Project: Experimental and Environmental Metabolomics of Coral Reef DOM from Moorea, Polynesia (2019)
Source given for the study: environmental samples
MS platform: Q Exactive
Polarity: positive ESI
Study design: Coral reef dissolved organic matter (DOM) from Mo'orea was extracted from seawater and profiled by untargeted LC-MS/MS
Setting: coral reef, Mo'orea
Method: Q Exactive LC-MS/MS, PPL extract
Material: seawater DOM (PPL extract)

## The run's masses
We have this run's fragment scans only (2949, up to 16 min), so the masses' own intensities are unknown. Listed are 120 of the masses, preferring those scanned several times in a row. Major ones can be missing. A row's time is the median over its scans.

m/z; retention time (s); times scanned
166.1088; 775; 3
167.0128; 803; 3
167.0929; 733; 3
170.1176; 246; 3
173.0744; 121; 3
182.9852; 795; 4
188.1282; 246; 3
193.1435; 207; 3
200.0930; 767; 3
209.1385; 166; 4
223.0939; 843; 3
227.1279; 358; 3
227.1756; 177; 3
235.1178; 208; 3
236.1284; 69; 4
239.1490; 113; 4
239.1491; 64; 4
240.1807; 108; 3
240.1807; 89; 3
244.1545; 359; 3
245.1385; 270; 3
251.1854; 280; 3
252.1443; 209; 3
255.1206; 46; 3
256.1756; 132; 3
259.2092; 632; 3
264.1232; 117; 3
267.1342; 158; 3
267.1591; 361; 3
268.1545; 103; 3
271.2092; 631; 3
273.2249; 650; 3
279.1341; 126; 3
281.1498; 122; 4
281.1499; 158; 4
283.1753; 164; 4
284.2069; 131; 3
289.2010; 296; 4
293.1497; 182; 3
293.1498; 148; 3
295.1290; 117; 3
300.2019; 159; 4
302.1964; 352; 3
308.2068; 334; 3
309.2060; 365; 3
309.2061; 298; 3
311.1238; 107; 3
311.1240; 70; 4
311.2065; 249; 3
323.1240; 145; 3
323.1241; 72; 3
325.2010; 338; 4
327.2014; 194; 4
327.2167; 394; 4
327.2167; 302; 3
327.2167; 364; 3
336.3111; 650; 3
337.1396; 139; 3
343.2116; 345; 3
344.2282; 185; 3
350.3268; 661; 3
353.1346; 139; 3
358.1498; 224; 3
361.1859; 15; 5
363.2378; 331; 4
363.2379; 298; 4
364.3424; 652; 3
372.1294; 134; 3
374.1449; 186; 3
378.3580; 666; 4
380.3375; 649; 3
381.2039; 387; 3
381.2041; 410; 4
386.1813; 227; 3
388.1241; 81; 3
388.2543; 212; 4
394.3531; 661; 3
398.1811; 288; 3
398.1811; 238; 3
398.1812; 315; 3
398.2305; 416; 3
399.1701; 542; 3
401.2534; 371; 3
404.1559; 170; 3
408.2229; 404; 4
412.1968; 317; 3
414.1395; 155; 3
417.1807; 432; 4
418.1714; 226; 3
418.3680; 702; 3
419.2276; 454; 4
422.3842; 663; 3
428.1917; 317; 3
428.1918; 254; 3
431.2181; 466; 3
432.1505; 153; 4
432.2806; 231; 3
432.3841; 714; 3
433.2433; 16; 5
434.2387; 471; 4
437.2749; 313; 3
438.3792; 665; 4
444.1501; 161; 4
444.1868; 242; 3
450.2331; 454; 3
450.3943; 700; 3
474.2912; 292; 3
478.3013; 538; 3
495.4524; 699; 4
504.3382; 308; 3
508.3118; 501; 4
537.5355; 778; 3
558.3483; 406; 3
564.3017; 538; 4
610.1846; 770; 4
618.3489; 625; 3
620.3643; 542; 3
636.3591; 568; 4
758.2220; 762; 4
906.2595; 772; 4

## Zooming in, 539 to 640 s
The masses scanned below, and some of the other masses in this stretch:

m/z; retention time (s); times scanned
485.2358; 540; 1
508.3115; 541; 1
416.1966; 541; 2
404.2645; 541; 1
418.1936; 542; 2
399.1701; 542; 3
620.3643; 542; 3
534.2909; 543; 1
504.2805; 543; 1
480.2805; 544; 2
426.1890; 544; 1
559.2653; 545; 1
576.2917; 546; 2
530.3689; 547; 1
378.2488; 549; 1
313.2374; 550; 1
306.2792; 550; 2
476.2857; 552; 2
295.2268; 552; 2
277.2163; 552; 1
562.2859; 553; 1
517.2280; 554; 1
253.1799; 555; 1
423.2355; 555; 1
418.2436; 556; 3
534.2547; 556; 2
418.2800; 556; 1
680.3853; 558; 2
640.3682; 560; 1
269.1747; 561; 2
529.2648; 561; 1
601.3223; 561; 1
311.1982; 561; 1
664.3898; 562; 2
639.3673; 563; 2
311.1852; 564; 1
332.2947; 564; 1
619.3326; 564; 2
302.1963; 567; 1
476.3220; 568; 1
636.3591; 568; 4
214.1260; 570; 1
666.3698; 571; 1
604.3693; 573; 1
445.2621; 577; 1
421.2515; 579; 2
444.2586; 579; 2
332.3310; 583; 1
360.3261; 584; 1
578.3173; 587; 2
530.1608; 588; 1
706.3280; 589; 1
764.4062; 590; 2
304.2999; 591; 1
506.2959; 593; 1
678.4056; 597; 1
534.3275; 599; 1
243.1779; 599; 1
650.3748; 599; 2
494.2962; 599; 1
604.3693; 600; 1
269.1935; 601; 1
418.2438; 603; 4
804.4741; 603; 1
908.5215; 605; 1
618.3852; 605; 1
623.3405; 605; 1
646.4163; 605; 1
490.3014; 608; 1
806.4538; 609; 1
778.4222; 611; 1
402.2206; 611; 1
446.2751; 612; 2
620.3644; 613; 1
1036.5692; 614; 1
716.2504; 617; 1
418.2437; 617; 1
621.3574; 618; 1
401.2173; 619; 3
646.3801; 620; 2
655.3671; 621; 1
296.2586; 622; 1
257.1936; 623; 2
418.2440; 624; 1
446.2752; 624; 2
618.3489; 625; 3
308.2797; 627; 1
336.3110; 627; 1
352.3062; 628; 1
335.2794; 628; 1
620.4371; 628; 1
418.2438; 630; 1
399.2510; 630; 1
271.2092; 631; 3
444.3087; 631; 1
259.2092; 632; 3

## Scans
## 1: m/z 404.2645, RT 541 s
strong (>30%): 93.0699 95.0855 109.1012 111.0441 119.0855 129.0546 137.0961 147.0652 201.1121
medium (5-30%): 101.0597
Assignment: Best ion formula, uncertain: C20H38NO7+.
Peak formulas, by exact mass: 93.0699 C7H9+; 95.0855 C7H11+; 101.0597 C5H9O2+; 109.1012 C8H13+; 111.0441 C6H7O2+; 119.0855 C9H11+; 137.0961 C9H13O+; 147.0652 C6H11O4+; 201.1121 C10H17O4+

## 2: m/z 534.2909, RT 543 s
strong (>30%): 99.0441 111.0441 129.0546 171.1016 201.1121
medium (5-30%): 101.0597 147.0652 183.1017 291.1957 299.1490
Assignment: Ion C25H44NO11+, likely [M+NH4]+ of C25H40O11; structure open.
Peak formulas, by exact mass: 99.0441 C5H7O2+; 101.0597 C5H9O2+; 111.0441 C6H7O2+; 147.0652 C6H11O4+; 171.1016 C9H15O3+; 183.1017 C10H15O3+; 201.1121 C10H17O4+; 291.1957 C18H27O3+; 299.1490 C15H23O6+

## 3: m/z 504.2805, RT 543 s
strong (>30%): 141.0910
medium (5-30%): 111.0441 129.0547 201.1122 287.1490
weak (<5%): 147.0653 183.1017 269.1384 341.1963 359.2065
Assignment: Ion C24H42NO10+, likely [M+NH4]+ of C24H38O10; structure open.
Peak formulas, by exact mass: 111.0441 C6H7O2+; 141.0910 C8H13O2+; 201.1122 C10H17O4+; 287.1490 C14H23O6+

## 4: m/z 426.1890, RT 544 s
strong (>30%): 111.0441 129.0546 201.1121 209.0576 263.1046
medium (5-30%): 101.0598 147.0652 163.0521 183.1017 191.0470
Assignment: Best ion formula, uncertain: C22H29NNaO6+. This ion alone may not settle the call.
Peak formulas, by exact mass: 101.0598 C5H9O2+; 111.0441 C6H7O2+; 147.0652 C6H11O4+; 183.1017 C10H15O3+; 191.0470 C12H8NaO+; 201.1121 C10H17O4+; 209.0576 C12H10NaO2+; 263.1046 C16H16NaO2+

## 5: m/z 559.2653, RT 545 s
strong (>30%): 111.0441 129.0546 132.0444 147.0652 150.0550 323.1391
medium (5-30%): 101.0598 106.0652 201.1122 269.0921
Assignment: Ion C29H39N2O9+, likely [M+H]+ of C29H38N2O9; structure open.
Peak formulas, by exact mass: 101.0598 C5H9O2+; 106.0652 C7H8N+; 111.0441 C6H7O2+; 132.0444 C8H6NO+; 147.0652 C6H11O4+; 150.0550 C8H8NO2+; 201.1122 C10H17O4+; 269.0921 C15H13N2O3+; 323.1391 C19H19N2O3+

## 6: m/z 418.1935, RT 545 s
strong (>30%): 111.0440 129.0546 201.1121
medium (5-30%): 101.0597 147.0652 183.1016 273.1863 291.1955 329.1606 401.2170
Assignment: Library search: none. Formula: undetermined. By mass alone: 147.0652 C6H11O4+, 111.0440 C6H7O2+, 101.0597 C5H9O2+.

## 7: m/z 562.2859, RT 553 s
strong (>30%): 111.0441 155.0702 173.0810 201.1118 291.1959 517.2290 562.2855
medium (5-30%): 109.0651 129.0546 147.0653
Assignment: Best ion formula, uncertain: C26H44NO12+.
Peak formulas, by exact mass: 109.0651 C7H9O+; 111.0441 C6H7O2+; 147.0653 C6H11O4+; 155.0702 C8H11O3+; 173.0810 C8H13O4+; 201.1118 C10H17O4+; 291.1959 C18H27O3+; 517.2290 C24H37O12+; 562.2855 C26H44NO12+ (precursor)

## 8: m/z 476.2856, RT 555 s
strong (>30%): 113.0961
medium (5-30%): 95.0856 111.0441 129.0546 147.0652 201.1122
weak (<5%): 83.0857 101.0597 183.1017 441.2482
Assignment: Ion C23H42NO9+, likely [M+NH4]+ of C23H38O9; structure open.
Peak formulas, by exact mass: 95.0856 C7H11+; 101.0597 C5H9O2+; 111.0441 C6H7O2+; 113.0961 C7H13O+; 147.0652 C6H11O4+; 201.1122 C10H17O4+

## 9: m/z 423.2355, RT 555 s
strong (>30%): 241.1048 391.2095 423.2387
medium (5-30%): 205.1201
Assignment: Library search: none. Formula candidates: C21H36NaO7+ 0.65. The first would be C21H36O7 as [M+Na]+. Under C21H36NaO7+: fragments: 391.2095 C20H32NaO6+, 241.1048 C10H18NaO5+, 205.1201 C11H18NaO2+. Neutral losses: CH4O to 391.2095.

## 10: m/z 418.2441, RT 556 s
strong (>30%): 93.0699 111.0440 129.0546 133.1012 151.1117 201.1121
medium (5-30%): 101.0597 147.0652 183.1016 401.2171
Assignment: Ion formula C20H36NO8+; adduct and structure open.
Peak formulas, by exact mass: 93.0699 C7H9+; 101.0597 C5H9O2+; 111.0440 C6H7O2+; 133.1012 C10H13+; 147.0652 C6H11O4+; 151.1117 C10H15O+; 183.1016 C10H15O3+; 201.1121 C10H17O4+; 401.2171 C20H33O8+

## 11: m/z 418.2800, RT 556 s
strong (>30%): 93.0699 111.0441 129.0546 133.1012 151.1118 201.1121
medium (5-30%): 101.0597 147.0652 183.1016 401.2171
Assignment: Ion C21H40NO7+, likely [M+NH4]+ of C21H36O7; structure open.
Peak formulas, by exact mass: 93.0699 C7H9+; 101.0597 C5H9O2+; 111.0441 C6H7O2+; 133.1012 C10H13+; 147.0652 C6H11O4+; 151.1118 C10H15O+; 183.1016 C10H15O3+; 201.1121 C10H17O4+

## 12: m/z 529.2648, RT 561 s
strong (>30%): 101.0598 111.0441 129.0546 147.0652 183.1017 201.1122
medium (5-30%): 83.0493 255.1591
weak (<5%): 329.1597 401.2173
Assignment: Best ion formula, uncertain: C26H41O11+. This ion alone may not settle the call.
Peak formulas, by exact mass: 83.0493 C5H7O+; 101.0598 C5H9O2+; 111.0441 C6H7O2+; 147.0652 C6H11O4+; 183.1017 C10H15O3+; 201.1122 C10H17O4+; 255.1591 C14H23O4+; 329.1597 C16H25O7+; 401.2173 C20H33O8+

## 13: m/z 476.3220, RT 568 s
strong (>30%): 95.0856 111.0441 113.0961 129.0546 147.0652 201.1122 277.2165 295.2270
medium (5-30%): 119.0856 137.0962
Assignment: Ion C24H46NO8+, likely [M+NH4]+ of C24H42O8; structure open.
Peak formulas, by exact mass: 95.0856 C7H11+; 111.0441 C6H7O2+; 113.0961 C7H13O+; 119.0856 C9H11+; 137.0962 C9H13O+; 147.0652 C6H11O4+; 201.1122 C10H17O4+; 295.2270 C18H31O3+

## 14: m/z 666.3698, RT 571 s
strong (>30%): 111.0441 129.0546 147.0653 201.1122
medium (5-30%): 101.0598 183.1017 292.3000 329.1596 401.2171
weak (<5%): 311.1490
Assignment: Ion C31H56NO14+, likely [M+NH4]+ of C31H52O14; structure open.
Peak formulas, by exact mass: 101.0598 C5H9O2+; 111.0441 C6H7O2+; 147.0653 C6H11O4+; 183.1017 C10H15O3+; 201.1122 C10H17O4+; 292.3000 C20H38N+; 329.1596 C16H25O7+; 401.2171 C20H33O8+

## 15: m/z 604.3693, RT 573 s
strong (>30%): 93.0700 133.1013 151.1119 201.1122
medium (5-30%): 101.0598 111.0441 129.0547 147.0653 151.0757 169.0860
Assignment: Ion C30H54NO11+, likely [M+NH4]+ of C30H50O11; structure open.
Peak formulas, by exact mass: 93.0700 C7H9+; 101.0598 C5H9O2+; 111.0441 C6H7O2+; 133.1013 C10H13+; 147.0653 C6H11O4+; 151.0757 C9H11O2+; 151.1119 C10H15O+; 169.0860 C9H13O3+; 201.1122 C10H17O4+

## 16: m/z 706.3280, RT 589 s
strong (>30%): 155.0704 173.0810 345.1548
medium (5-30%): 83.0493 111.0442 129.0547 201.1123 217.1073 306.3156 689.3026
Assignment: Ion C32H52NO16+, likely [M+NH4]+ of C32H48O16; structure open.
Chance of each structure for C32H48O16 [M+NH4]+: 0.16 O=C1CCCCC(=O)OCCOC(=O)CCCCC(=O)OCCOC(=O)CCCCC(=O)OCCOC(=O)CCCCC(=O)OCCO1 (in silico); 0.03 CC1CC(=O)OC(C)CC(=O)OC(C)CC(=O)OC(C)CC(=O)OC(C)CC(=O)OC(C)CC(=O)OC(C)CC(=O)OC(C)CC(=O)O1; 0.81 not listed
Peak formulas, by exact mass: 83.0493 C5H7O+; 111.0442 C6H7O2+; 155.0704 C8H11O3+; 173.0810 C8H13O4+; 201.1123 C10H17O4+; 217.1073 C10H17O5+; 306.3156 C21H40N+; 345.1548 C16H25O8+; 689.3026 C32H49O16+

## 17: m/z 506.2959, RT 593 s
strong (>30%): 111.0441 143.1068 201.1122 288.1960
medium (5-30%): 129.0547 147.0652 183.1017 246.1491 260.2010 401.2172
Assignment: Ion C24H44NO10+, likely [M+NH4]+ of C24H40O10; structure open.
Peak formulas, by exact mass: 111.0441 C6H7O2+; 143.1068 C8H15O2+; 147.0652 C6H11O4+; 183.1017 C10H15O3+; 201.1122 C10H17O4+; 246.1491 C15H20NO2+; 260.2010 C17H26NO+; 401.2172 C20H33O8+

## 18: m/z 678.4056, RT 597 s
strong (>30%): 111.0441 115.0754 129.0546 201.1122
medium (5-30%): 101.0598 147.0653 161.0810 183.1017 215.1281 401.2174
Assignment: Ion C33H60NO13+, likely [M+NH4]+ of C33H56O13; structure open.
Peak formulas, by exact mass: 101.0598 C5H9O2+; 111.0441 C6H7O2+; 115.0754 C6H11O2+; 147.0653 C6H11O4+; 161.0810 C7H13O4+; 183.1017 C10H15O3+; 201.1122 C10H17O4+; 215.1281 C11H19O4+; 401.2174 C20H33O8+

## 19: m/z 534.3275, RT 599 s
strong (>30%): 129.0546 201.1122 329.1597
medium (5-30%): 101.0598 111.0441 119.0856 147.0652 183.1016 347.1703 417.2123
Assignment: Ion C26H48NO10+, likely [M+NH4]+ of C26H44O10; structure open.
Peak formulas, by exact mass: 101.0598 C5H9O2+; 111.0441 C6H7O2+; 119.0856 C9H11+; 147.0652 C6H11O4+; 183.1016 C10H15O3+; 201.1122 C10H17O4+; 329.1597 C16H25O7+; 347.1703 C16H27O8+; 417.2123 C20H33O9+

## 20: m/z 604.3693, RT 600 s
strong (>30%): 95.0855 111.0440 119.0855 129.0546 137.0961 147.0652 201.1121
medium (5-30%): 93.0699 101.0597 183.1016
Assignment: Ion C30H54NO11+, likely [M+NH4]+ of C30H50O11; structure open.
Peak formulas, by exact mass: 93.0699 C7H9+; 95.0855 C7H11+; 101.0597 C5H9O2+; 111.0440 C6H7O2+; 119.0855 C9H11+; 137.0961 C9H13O+; 147.0652 C6H11O4+; 183.1016 C10H15O3+; 201.1121 C10H17O4+

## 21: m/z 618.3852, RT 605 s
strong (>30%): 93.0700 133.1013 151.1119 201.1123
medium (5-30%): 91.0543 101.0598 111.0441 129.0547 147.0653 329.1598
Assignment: Ion C31H56NO11+, likely [M+NH4]+ of C31H52O11; structure open.
Peak formulas, by exact mass: 91.0543 C7H7+; 93.0700 C7H9+; 101.0598 C5H9O2+; 111.0441 C6H7O2+; 133.1013 C10H13+; 147.0653 C6H11O4+; 151.1119 C10H15O+; 201.1123 C10H17O4+; 329.1598 C16H25O7+

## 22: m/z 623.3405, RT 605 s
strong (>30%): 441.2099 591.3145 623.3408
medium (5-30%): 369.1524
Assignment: Elutes with scan 21, and the two masses fit one molecule, C31H52O11, as [M+NH4]+ there and [M+Na]+ here. That would make the ion C31H52NaO11+.
Peak formulas, by exact mass: 369.1524 C16H26NaO8+; 441.2099 C20H34NaO9+; 591.3145 C30H48NaO10+; 623.3408 C31H52NaO11+ (precursor)

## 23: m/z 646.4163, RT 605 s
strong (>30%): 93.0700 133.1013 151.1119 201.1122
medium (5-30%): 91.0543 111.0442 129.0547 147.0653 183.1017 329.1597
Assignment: Best ion formula, uncertain: C33H60NO11+. This ion alone may not settle the call.
Peak formulas, by exact mass: 91.0543 C7H7+; 93.0700 C7H9+; 111.0442 C6H7O2+; 133.1013 C10H13+; 147.0653 C6H11O4+; 151.1119 C10H15O+; 183.1017 C10H15O3+; 201.1122 C10H17O4+; 329.1597 C16H25O7+

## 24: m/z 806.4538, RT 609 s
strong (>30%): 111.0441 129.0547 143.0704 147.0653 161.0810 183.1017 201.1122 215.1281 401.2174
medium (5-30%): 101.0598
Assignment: Ion C39H68NO16+, likely [M+NH4]+ of C39H64O16; structure open.
Peak formulas, by exact mass: 101.0598 C5H9O2+; 111.0441 C6H7O2+; 143.0704 C7H11O3+; 147.0653 C6H11O4+; 161.0810 C7H13O4+; 183.1017 C10H15O3+; 201.1122 C10H17O4+; 215.1281 C11H19O4+; 401.2174 C20H33O8+

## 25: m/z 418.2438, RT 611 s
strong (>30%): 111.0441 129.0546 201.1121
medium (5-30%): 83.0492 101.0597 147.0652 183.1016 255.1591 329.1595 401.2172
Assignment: Level 3: C20H32O8 | [M+NH4]+ | (AA-BD)2 cylic or isomer | O1CCCCOC(=O)CCCCC(=O)OCCCCOC(=O)CCCCC1=O.
Peak formulas, by exact mass: 83.0492 C5H7O+; 101.0597 C5H9O2+; 111.0441 C6H7O2+; 147.0652 C6H11O4+; 183.1016 C10H15O3+; 201.1121 C10H17O4+; 255.1591 C14H23O4+; 401.2172 C20H33O8+

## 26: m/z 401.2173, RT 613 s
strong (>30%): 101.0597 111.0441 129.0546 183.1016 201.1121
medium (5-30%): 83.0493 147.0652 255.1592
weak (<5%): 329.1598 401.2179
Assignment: Ion formula C20H33O8+; adduct and structure open.
Peak formulas, by exact mass: 83.0493 C5H7O+; 101.0597 C5H9O2+; 111.0441 C6H7O2+; 147.0652 C6H11O4+; 183.1016 C10H15O3+; 201.1121 C10H17O4+; 255.1592 C14H23O4+; 401.2179 C20H33O8+ (precursor)

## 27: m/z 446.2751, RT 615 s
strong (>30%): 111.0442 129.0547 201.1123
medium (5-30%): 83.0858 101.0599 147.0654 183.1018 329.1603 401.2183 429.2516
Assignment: Ion C22H40NO8+, likely [M+NH4]+ of C22H36O8; structure open.
Peak formulas, by exact mass: 83.0858 C6H11+; 101.0599 C5H9O2+; 111.0442 C6H7O2+; 147.0654 C6H11O4+; 183.1018 C10H15O3+; 201.1123 C10H17O4+; 329.1603 C16H25O7+; 401.2183 C20H33O8+

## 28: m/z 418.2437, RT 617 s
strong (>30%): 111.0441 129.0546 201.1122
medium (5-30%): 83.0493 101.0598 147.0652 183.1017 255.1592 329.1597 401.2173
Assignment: [M+NH4]+ of C20H32O8. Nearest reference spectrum (AA-BD)2 cylic, O=C1CCCCC(=O)OCCCCOC(=O)CCCCC(=O)OCCCCO1; the fit is partial, so an isomer is as likely.
Peak formulas, by exact mass: 83.0493 C5H7O+; 101.0598 C5H9O2+; 111.0441 C6H7O2+; 147.0652 C6H11O4+; 183.1017 C10H15O3+; 201.1122 C10H17O4+; 255.1592 C14H23O4+; 401.2173 C20H33O8+

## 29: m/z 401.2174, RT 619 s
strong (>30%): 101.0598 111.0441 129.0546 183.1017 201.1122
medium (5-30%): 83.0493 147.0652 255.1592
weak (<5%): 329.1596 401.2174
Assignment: Ion formula C20H33O8+; adduct and structure open.
Peak formulas, by exact mass: 83.0493 C5H7O+; 101.0598 C5H9O2+; 111.0441 C6H7O2+; 147.0652 C6H11O4+; 183.1017 C10H15O3+; 201.1122 C10H17O4+; 255.1592 C14H23O4+; 401.2174 C20H33O8+ (precursor)

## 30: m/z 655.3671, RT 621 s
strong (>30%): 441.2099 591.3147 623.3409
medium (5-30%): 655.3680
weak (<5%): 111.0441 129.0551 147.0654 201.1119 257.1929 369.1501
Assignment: Ion C32H56NaO12+, likely [M+Na]+ of C32H56O12; structure open. This scan alone may not settle the call.
Peak formulas, by exact mass: 441.2099 C20H34NaO9+; 623.3409 C31H52NaO11+; 655.3680 C32H56NaO12+ (precursor)

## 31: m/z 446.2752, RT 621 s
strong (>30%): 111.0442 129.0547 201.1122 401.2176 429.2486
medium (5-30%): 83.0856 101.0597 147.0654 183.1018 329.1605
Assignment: Ion C22H40NO8+, likely [M+NH4]+ of C22H36O8; structure open.
Peak formulas, by exact mass: 83.0856 C6H11+; 101.0597 C5H9O2+; 111.0442 C6H7O2+; 147.0654 C6H11O4+; 183.1018 C10H15O3+; 201.1122 C10H17O4+; 329.1605 C16H25O7+; 401.2176 C20H33O8+; 429.2486 C22H37O8+

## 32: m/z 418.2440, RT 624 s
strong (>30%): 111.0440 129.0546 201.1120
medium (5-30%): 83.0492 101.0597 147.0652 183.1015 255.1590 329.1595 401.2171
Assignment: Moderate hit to (AA-BD)2 cylic, O1CCCCOC(=O)CCCCC(=O)OCCCCOC(=O)CCCCC1=O; C20H32O8 as [M+NH4]+. The formula is firmer than the structure.
Peak formulas, by exact mass: 83.0492 C5H7O+; 101.0597 C5H9O2+; 111.0440 C6H7O2+; 147.0652 C6H11O4+; 183.1015 C10H15O3+; 201.1120 C10H17O4+; 255.1590 C14H23O4+; 401.2171 C20H33O8+

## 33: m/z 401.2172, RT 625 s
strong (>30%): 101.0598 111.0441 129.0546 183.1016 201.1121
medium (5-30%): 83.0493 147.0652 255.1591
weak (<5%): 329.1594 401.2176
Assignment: Ion formula C20H33O8+; adduct and structure open. Likely class: Carboxylic acids and derivatives.
Peak formulas, by exact mass: 83.0493 C5H7O+; 101.0598 C5H9O2+; 111.0441 C6H7O2+; 147.0652 C6H11O4+; 183.1016 C10H15O3+; 201.1121 C10H17O4+; 255.1591 C14H23O4+; 401.2176 C20H33O8+ (precursor)

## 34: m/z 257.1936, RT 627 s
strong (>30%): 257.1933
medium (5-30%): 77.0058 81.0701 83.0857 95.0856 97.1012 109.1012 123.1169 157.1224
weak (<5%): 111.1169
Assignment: Ion formula C15H29OS+; adduct and structure open.
Peak formulas, by exact mass: 77.0058 C2H5OS+; 81.0701 C6H9+; 83.0857 C6H11+; 95.0856 C7H11+; 97.1012 C7H13+; 109.1012 C8H13+; 111.1169 C8H15+; 123.1169 C9H15+; 257.1933 C15H29OS+ (precursor)

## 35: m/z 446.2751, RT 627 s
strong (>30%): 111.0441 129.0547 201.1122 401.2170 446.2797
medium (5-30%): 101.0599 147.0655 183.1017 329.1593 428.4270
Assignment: Best ion formula, uncertain: C22H40NO8+.
Peak formulas, by exact mass: 101.0599 C5H9O2+; 111.0441 C6H7O2+; 147.0655 C6H11O4+; 183.1017 C10H15O3+; 201.1122 C10H17O4+; 329.1593 C16H25O7+; 401.2170 C20H33O8+; 446.2797 C22H40NO8+ (precursor)

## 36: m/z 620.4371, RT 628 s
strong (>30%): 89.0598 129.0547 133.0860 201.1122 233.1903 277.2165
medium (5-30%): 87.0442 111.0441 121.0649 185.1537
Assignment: Ion C32H62NO10+, likely [M+NH4]+ of C32H58O10; structure open.
Chance of each structure for C32H58O10 [M+NH4]+: 0.48 Igepal CA, CC(C)(C)CC(C)(C)c1ccc(OCCOCCOCCOCCOCCOCCOCCOCCOCCO)cc1; 0.10 CCCCCCCCc1ccc(OCCOCCOCCOCCOCCOCCOCCOCCOCCO)cc1; 0.42 not listed
Peak formulas, by exact mass: 87.0442 C4H7O2+; 89.0598 C4H9O2+; 111.0441 C6H7O2+; 121.0649 C8H9O+; 133.0860 C6H13O3+; 185.1537 C11H21O2+; 201.1122 C10H17O4+; 233.1903 C16H25O+; 277.2165 C18H29O2+

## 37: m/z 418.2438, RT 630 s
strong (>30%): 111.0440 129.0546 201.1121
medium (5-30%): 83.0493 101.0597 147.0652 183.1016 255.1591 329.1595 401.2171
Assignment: Formula C20H32O8, ion [M+NH4]+. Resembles (AA-BD)2 cylic (O=C1CCCCC(=O)OCCCCOC(=O)CCCCC(=O)OCCCCO1) but not peak for peak; possibly an isomer.
Peak formulas, by exact mass: 83.0493 C5H7O+; 101.0597 C5H9O2+; 111.0440 C6H7O2+; 147.0652 C6H11O4+; 183.1016 C10H15O3+; 201.1121 C10H17O4+; 255.1591 C14H23O4+; 401.2171 C20H33O8+

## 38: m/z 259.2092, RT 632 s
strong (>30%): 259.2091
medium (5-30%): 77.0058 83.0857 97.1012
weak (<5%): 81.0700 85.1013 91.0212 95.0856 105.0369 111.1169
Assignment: Ion C15H31OS+, likely [M+H]+ of C15H30OS; structure open.
Peak formulas, by exact mass: 77.0058 C2H5OS+; 81.0700 C6H9+; 83.0857 C6H11+; 85.1013 C6H13+; 91.0212 C3H7OS+; 95.0856 C7H11+; 97.1012 C7H13+; 105.0369 C4H9OS+; 111.1169 C8H15+; 259.2091 C15H31OS+ (precursor)

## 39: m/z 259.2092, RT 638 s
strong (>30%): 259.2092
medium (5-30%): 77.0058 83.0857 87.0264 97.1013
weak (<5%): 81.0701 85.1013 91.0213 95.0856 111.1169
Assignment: Ion C15H31OS+, likely [M+H]+ of C15H30OS; structure open.
Peak formulas, by exact mass: 77.0058 C2H5OS+; 81.0701 C6H9+; 83.0857 C6H11+; 85.1013 C6H13+; 87.0264 C4H7S+; 91.0213 C3H7OS+; 95.0856 C7H11+; 97.1013 C7H13+; 111.1169 C8H15+; 259.2092 C15H31OS+ (precursor)

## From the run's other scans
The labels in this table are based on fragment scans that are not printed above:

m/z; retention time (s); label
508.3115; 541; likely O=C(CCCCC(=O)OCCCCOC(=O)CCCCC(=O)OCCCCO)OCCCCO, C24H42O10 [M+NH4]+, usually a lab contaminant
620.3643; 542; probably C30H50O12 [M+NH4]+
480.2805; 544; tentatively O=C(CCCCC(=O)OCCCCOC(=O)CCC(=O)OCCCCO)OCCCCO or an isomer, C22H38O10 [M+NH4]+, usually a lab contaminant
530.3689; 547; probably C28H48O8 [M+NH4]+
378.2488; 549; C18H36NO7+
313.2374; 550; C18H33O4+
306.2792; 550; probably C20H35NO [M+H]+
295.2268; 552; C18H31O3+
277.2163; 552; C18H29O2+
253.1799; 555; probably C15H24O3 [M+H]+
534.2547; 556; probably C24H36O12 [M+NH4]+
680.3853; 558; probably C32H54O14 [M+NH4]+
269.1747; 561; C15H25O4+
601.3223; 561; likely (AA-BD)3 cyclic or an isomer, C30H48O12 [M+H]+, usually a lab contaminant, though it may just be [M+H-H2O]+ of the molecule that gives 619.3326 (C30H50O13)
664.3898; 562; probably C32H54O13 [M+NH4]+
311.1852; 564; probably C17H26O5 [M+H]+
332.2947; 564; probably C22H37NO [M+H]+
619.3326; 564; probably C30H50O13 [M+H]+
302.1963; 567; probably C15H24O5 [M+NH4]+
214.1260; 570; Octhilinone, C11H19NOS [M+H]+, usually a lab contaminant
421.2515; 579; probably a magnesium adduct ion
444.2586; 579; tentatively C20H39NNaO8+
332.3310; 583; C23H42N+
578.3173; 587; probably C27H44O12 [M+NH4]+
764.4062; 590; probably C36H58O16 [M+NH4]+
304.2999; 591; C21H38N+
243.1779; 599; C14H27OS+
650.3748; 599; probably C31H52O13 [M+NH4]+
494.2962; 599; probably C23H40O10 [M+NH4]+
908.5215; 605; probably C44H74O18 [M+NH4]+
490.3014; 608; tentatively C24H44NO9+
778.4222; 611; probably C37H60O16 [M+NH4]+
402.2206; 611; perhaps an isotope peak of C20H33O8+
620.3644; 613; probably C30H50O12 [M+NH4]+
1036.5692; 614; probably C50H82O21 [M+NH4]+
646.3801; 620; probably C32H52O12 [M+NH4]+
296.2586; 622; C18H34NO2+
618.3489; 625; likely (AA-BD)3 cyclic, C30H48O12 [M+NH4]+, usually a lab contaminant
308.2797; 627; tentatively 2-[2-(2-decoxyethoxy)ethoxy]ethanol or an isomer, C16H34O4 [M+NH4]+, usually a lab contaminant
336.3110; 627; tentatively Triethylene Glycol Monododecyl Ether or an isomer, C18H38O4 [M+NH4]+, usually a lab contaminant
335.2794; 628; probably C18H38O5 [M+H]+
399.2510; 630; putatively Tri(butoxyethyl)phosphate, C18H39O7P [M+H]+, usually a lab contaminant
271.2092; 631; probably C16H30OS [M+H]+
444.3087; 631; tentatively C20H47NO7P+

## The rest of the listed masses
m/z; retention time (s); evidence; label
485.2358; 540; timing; probably [M+Na]+ of the molecule that gives 480.2805 (tentatively O=C(CCCCC(=O)OCCCCOC(=O)CCC(=O)OCCCCO)OCCCCO or an isomer), usually a lab contaminant
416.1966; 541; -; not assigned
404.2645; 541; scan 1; tentatively C20H38NO7+
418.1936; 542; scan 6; not assigned
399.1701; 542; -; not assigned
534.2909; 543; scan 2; probably C25H40O11 [M+NH4]+
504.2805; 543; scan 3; probably C24H38O10 [M+NH4]+
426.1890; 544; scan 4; tentatively C22H29NNaO6+
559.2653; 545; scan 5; probably C29H38N2O9 [M+H]+
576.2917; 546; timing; probably [M+NH4]+ of the molecule that gives 559.2653 (C29H38N2O9)
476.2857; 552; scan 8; probably C23H38O9 [M+NH4]+
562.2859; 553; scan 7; tentatively C26H44NO12+
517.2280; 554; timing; probably [M+H]+ of the molecule that gives 534.2547 (C24H36O12)
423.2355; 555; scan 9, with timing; probably [M+Na]+ of the molecule that gives 418.2800 (C21H36O7)
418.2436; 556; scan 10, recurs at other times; C20H36NO8+ (perhaps background, or a peak's tail)
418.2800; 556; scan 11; probably C21H36O7 [M+NH4]+
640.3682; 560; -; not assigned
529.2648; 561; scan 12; tentatively C26H41O11+
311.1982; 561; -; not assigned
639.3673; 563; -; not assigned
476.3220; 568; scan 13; probably C24H42O8 [M+NH4]+
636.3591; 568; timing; probably [M+NH4]+ of the molecule that gives 619.3326 (C30H50O13)
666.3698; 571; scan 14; probably C31H52O14 [M+NH4]+
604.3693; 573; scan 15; probably C30H50O11 [M+NH4]+
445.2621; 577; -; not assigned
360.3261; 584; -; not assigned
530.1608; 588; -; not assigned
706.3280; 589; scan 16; probably C32H48O16 [M+NH4]+
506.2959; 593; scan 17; probably C24H40O10 [M+NH4]+
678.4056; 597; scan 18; probably C33H56O13 [M+NH4]+
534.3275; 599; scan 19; probably C26H44O10 [M+NH4]+
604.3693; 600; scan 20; probably C30H50O11 [M+NH4]+
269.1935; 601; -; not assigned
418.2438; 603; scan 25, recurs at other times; tentatively (AA-BD)2 cylic or an isomer, C20H32O8 [M+NH4]+, usually a lab contaminant (perhaps background, or a peak's tail)
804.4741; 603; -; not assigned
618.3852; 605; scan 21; probably C31H52O11 [M+NH4]+
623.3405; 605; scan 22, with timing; probably [M+Na]+ of the molecule that gives 618.3852 (C31H52O11)
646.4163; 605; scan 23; tentatively C33H60NO11+
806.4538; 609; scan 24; probably C39H64O16 [M+NH4]+
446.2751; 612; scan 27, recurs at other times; probably C22H36O8 [M+NH4]+ (perhaps background, or a peak's tail)
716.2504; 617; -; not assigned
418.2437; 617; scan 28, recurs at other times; tentatively (AA-BD)2 cylic or an isomer, C20H32O8 [M+NH4]+, usually a lab contaminant (perhaps background, or a peak's tail)
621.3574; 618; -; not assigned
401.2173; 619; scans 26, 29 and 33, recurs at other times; C20H33O8+ (perhaps background, or a peak's tail)
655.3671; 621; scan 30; probably C32H56O12 [M+Na]+
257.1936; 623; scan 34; C15H29OS+
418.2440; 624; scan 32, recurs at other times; tentatively (AA-BD)2 cylic or an isomer, C20H32O8 [M+NH4]+, usually a lab contaminant (perhaps background, or a peak's tail)
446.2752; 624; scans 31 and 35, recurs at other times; probably C22H36O8 [M+NH4]+ (perhaps background, or a peak's tail)
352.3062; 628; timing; probably [M+NH4]+ of the molecule that gives 335.2794 (C18H38O5)
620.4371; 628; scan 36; probably C32H58O10 [M+NH4]+
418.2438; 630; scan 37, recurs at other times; tentatively (AA-BD)2 cylic or an isomer, C20H32O8 [M+NH4]+, usually a lab contaminant (perhaps background, or a peak's tail)
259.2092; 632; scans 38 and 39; probably C15H30OS [M+H]+

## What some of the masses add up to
- At 544 s, 2 masses probably come from one molecule, tentatively O=C(CCCCC(=O)OCCCCOC(=O)CCC(=O)OCCCCO)OCCCCO or an isomer (C22H38O10), usually a lab contaminant: 480.2805 [M+NH4]+ and 485.2358 [M+Na]+.
- At 545 s, 2 masses probably come from one molecule, C29H38N2O9: 559.2653 [M+H]+ and 576.2917 [M+NH4]+.
- At 556 s, 2 masses probably come from one molecule, C24H36O12: 534.2547 [M+NH4]+ and 517.2280 [M+H]+.
- At 556 s, 2 masses probably come from one molecule, C21H36O7: 418.2800 [M+NH4]+ and 423.2355 [M+Na]+.
- At 564 s, 2 masses probably come from one molecule, C30H50O13: 619.3326 [M+H]+ and 636.3591 [M+NH4]+.
- At 605 s, 2 masses probably come from one molecule, C31H52O11: 618.3852 [M+NH4]+ and 623.3405 [M+Na]+.
- At 628 s, 2 masses probably come from one molecule, C18H38O5: 335.2794 [M+H]+ and 352.3062 [M+NH4]+.